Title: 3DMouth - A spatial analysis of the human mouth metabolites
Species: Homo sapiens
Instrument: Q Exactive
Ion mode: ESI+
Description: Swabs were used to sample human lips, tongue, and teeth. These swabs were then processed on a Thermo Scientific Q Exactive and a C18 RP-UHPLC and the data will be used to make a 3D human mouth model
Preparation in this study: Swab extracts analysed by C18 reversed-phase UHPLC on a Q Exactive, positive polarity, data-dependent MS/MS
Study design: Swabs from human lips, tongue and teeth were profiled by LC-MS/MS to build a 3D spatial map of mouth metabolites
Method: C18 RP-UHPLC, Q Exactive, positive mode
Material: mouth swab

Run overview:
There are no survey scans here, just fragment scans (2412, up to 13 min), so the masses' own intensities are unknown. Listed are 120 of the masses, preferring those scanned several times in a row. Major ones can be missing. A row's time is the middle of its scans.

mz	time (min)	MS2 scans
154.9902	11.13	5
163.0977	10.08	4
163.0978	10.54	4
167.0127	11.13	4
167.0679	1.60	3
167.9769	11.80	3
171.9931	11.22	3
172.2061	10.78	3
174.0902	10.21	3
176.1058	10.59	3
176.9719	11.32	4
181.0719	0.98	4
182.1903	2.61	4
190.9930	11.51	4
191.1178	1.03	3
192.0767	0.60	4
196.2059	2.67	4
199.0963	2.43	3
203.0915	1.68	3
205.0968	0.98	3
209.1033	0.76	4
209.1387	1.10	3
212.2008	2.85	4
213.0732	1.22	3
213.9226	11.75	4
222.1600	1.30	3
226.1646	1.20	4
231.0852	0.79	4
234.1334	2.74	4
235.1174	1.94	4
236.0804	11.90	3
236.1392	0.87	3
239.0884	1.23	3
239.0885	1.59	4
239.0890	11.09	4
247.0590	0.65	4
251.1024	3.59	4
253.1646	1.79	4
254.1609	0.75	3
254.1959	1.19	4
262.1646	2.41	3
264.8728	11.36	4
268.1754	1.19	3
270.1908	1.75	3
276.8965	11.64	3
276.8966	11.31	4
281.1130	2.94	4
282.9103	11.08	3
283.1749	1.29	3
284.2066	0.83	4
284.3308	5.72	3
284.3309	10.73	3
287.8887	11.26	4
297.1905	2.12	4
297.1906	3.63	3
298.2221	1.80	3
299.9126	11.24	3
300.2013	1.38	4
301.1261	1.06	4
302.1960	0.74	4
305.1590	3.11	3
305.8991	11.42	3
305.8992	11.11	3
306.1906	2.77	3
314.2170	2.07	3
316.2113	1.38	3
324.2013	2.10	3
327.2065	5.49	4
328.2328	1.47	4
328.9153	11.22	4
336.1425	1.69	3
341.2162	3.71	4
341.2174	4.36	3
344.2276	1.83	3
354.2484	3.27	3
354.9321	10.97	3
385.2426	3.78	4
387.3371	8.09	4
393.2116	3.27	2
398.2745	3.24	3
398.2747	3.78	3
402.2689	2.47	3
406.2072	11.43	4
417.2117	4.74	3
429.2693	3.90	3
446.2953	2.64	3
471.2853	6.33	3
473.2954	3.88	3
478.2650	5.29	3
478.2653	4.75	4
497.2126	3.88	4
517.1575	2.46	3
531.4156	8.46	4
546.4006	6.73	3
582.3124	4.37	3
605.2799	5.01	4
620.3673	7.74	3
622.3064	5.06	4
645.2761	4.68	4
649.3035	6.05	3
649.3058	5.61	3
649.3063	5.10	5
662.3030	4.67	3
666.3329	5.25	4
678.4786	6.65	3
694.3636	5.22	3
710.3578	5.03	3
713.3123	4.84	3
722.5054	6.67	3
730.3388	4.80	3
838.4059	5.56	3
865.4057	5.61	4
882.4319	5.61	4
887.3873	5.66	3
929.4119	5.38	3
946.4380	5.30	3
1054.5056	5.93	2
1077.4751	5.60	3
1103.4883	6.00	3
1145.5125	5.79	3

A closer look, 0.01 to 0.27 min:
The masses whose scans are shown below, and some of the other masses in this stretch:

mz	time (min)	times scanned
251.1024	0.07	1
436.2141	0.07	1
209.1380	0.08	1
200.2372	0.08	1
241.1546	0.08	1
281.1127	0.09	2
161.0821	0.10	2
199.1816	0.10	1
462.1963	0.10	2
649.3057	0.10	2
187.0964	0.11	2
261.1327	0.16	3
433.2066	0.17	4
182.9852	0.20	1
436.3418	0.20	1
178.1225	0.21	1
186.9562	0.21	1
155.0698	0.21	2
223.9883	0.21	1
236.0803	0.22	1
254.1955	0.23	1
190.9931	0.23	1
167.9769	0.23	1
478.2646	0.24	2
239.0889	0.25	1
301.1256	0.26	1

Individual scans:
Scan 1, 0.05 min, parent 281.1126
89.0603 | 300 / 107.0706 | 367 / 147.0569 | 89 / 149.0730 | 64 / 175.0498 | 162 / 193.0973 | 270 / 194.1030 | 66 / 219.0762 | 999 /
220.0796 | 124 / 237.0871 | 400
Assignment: Tentative formulas, best first: C13H17N2O5+ 0.74. If right, neutral C13H16N2O5, [M+H]+. Under C13H17N2O5+: peaks explained: 237.0871 C11H13N2O4+, 219.0762 C11H11N2O3+, 193.0973 C10H13N2O2+, 175.0498 C9H7N2O2+, 107.0706 C4H11O3+, 89.0603 C4H9O2+.

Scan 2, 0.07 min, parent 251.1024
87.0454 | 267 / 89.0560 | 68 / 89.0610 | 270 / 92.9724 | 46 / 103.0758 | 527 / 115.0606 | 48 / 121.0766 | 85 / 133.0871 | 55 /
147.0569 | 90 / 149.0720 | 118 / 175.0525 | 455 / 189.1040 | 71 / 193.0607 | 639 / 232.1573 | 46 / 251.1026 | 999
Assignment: Tentative composition C12H15N2O4+. The call may need more than this one scan.
Assigned peaks: 251.1026 = C12H15N2O4+ (precursor); 193.0607 = C9H9N2O3+; 189.1040 = C11H13N2O+; 149.0720 = C8H9N2O+; 147.0569 = C8H7N2O+; 121.0766 = C7H9N2+; 103.0758 = C5H11O2+; 89.0610 = C4H9O2+; 87.0454 = C4H7O2+

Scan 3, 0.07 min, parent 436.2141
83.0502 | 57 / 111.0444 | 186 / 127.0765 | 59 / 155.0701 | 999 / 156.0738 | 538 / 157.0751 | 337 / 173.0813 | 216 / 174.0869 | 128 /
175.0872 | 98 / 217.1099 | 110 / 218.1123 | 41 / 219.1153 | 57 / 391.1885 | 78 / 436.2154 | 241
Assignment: Probably not a sample metabolite as such: magnesium adduct ion, MgC16H34N3O9+.

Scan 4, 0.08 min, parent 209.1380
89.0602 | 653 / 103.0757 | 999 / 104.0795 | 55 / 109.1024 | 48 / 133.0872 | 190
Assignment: Likely COCCOCCOCCOCCO (C9H20O5, [M+H]+). Likely class: Organooxygen compounds.
Candidates for C9H20O5 [M+H]+, with the chance of each: COCCOCCOCCOCCO (71%); other (29%)
Assigned peaks: 109.1024 = C8H13+; 103.0757 = C5H11O2+ (*CCOCCOC); 89.0602 = C4H9O2+

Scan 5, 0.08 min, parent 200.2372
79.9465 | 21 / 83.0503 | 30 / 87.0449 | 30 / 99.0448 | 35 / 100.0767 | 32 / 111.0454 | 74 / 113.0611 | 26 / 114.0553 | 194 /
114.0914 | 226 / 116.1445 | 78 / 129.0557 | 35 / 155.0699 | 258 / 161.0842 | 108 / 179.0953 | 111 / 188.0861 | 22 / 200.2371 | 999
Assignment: Tentative composition C13H30N+. A better scan would help confirm this.

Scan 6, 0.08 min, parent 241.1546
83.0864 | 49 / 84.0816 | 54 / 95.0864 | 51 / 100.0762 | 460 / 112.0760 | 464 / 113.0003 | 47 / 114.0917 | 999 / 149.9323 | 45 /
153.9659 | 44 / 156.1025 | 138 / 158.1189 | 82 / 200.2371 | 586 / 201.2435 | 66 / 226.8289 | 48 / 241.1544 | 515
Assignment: Likely formula C12H20N2O3 ([M+H]+, ion C12H21N2O3+).
Assigned peaks: 241.1544 = C12H21N2O3+ (precursor); 158.1189 = C8H16NO2+; 156.1025 = C8H14NO2+; 114.0917 = C6H12NO+; 112.0760 = C6H10NO+; 100.0762 = C5H10NO+; 95.0864 = C7H11+; 84.0816 = C5H10N+; 83.0864 = C6H11+

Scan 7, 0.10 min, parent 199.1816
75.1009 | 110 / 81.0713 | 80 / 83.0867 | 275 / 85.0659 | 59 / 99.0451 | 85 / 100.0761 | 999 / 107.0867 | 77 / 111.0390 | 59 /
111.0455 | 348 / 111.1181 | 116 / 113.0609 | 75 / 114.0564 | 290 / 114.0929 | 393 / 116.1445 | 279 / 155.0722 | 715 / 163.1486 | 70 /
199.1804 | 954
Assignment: Tentative composition C11H23N2O+. A better scan would help confirm this.

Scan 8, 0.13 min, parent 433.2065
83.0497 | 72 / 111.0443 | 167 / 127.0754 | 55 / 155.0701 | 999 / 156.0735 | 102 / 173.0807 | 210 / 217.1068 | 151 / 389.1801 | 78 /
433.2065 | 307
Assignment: Tentatively 1,4,7,14,17,20-hexaoxacyclohexacosane-8,13,21,26-tetrone, O=C1CCCCC(=O)OCCOCCOC(=O)CCCCC(=O)OCCOCCO1 (C20H32O10, [M+H]+). Likely class: Carboxylic acids and derivatives.
Candidates for C20H32O10 [M+H]+, with the chance of each: 1,4,7,14,17,20-hexaoxacyclohexacosane-8,13,21,26-tetrone, O=C1CCCCC(=O)OCCOCCOC(=O)CCCCC(=O)OCCOCCO1 (67%); other (33%)
Assigned peaks: 433.2065 = C20H33O10+ (precursor); 389.1801 = C18H29O9+; 217.1068 = C10H17O5+; 127.0754 = C7H11O2+; 111.0443 = C6H7O2+; 83.0497 = C5H7O+

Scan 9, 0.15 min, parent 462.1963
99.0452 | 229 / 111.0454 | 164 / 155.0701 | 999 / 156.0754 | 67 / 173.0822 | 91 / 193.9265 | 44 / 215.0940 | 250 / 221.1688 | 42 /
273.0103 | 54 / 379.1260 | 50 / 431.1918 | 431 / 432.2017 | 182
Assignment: Tentative formulas, best first: C20H32NO11+ 0.57. If right, neutral C20H28O11, [M+NH4]+. Under C20H32NO11+: fragments: 379.1260 C15H23O11+, 111.0454 C6H7O2+, 99.0452 C5H7O2+.

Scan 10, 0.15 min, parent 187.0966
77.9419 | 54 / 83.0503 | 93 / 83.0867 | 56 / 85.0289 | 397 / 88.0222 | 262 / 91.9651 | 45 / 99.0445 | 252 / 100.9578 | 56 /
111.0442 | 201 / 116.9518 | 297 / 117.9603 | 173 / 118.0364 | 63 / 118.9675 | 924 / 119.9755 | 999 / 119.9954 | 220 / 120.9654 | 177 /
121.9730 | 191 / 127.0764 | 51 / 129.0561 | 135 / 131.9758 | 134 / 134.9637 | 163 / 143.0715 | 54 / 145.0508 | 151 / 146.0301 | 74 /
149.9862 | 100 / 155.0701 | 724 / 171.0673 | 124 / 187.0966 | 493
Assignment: Composition C9H15O4+; not identified further. A better scan would help confirm this. Some main peaks are unassigned, so the spectrum may be mixed.

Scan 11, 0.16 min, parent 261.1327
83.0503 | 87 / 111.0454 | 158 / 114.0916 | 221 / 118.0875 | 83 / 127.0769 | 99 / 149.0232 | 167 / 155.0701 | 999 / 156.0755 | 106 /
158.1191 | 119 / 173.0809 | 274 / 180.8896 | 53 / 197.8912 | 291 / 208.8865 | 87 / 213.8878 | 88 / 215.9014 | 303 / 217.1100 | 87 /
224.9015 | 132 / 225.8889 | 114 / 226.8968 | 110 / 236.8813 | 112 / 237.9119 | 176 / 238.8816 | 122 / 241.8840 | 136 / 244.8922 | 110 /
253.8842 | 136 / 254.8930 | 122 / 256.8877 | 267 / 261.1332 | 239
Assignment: Tentative composition C12H21O6+. Some main peaks are unassigned, so the spectrum may be mixed.

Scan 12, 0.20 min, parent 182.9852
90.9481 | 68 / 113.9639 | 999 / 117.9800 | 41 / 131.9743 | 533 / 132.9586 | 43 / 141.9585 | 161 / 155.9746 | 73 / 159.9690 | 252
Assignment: Likely inorganic or metal-containing ion.

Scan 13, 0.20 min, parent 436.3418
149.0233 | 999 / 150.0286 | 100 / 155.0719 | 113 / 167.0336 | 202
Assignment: Likely formula C26H42O4 ([M+NH4]+, ion C26H46NO4+). Likely class: Benzene and substituted derivatives. A better scan would help confirm this.
Candidates for C26H42O4 [M+NH4]+, with the chance of each: Dinonyl phthalate, CCCCCCCCCOC(=O)c1ccccc1C(=O)OCCCCCCCCC (7%); dinonan-2-yl benzene-1,3-dicarboxylate, CCCCCCCC(C)OC(=O)c1cccc(C(=O)OC(C)CCCCCCC)c1 (3%); other (90%)
Assigned peaks: 167.0336 = C8H7O4+; 149.0233 = C8H5O3+

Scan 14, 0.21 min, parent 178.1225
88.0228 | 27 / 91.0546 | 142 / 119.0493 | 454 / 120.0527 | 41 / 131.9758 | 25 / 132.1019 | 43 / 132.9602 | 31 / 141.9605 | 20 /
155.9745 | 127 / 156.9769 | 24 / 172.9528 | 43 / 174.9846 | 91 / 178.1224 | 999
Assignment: Tentative composition C11H16NO+.
Assigned peaks: 178.1224 = C11H16NO+ (precursor); 119.0493 = C8H7O+; 91.0546 = C7H7+

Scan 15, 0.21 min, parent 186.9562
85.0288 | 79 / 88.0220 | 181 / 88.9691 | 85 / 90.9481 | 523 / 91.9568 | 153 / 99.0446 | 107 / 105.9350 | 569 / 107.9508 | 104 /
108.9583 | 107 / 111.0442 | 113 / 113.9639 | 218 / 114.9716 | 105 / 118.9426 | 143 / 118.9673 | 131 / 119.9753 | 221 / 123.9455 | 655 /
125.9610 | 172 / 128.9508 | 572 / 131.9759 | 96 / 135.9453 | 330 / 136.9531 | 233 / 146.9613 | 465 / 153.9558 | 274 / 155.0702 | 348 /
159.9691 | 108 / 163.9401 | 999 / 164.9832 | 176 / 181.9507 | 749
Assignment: Likely inorganic or metal-containing ion.

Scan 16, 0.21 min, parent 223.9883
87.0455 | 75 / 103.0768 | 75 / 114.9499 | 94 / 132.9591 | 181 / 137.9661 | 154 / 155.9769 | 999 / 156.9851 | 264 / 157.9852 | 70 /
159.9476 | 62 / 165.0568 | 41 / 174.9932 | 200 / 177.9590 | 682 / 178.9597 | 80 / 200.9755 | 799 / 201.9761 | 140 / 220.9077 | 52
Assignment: Likely inorganic or metal-containing ion.

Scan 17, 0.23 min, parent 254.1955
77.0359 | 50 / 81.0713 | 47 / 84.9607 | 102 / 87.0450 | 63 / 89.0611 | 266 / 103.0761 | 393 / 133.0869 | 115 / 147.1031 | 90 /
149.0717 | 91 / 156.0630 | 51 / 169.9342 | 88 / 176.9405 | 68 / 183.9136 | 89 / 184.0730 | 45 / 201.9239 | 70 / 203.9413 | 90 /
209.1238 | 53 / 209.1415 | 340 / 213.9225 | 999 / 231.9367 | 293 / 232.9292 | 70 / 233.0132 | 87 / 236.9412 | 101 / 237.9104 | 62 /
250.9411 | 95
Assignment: Not annotated.

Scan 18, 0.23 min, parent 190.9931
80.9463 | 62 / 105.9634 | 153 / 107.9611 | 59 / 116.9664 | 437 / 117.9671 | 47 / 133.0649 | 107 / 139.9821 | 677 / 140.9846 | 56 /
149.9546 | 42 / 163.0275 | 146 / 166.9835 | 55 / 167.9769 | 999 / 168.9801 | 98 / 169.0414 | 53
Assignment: Likely inorganic or metal-containing ion.

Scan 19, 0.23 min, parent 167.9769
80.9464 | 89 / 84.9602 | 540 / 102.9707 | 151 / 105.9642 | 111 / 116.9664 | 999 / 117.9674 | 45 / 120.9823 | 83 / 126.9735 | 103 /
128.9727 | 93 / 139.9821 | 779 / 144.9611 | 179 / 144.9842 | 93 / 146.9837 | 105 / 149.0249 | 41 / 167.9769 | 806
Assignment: Likely inorganic or metal-containing ion.

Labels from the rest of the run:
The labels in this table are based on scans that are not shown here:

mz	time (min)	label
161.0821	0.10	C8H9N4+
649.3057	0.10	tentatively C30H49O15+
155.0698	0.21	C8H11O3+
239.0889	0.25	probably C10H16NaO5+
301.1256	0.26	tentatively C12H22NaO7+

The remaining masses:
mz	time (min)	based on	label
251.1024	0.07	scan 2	tentatively C12H15N2O4+
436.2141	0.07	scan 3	probably a magnesium adduct ion
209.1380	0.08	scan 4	likely COCCOCCOCCOCCO, C9H20O5 [M+H]+, usually a lab contaminant
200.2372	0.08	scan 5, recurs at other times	tentatively C13H30N+ (perhaps background, or a peak's tail)
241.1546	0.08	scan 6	probably C12H20N2O3 [M+H]+
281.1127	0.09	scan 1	unknown
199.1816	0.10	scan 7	tentatively C11H23N2O+
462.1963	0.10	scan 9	unknown
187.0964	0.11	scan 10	probably C9H15O4+ (the spectrum may be mixed)
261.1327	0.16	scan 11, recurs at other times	tentatively C12H21O6+ (the spectrum may be mixed) (perhaps background, or a peak's tail)
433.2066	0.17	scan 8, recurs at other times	tentatively 1,4,7,14,17,20-hexaoxacyclohexacosane-8,13,21,26-tetrone, C20H32O10 [M+H]+, usually a lab contaminant (perhaps background, or a peak's tail)
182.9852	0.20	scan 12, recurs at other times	probably an inorganic or metal-containing ion (perhaps background, or a peak's tail)
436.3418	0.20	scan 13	probably C26H42O4 [M+NH4]+
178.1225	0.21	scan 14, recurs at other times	tentatively C11H16NO+ (perhaps background, or a peak's tail)
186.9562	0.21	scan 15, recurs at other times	probably an inorganic or metal-containing ion (perhaps background, or a peak's tail)
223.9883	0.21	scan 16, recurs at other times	probably an inorganic or metal-containing ion (perhaps background, or a peak's tail)
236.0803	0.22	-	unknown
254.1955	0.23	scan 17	unknown
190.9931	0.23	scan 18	probably an inorganic or metal-containing ion
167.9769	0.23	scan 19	probably an inorganic or metal-containing ion
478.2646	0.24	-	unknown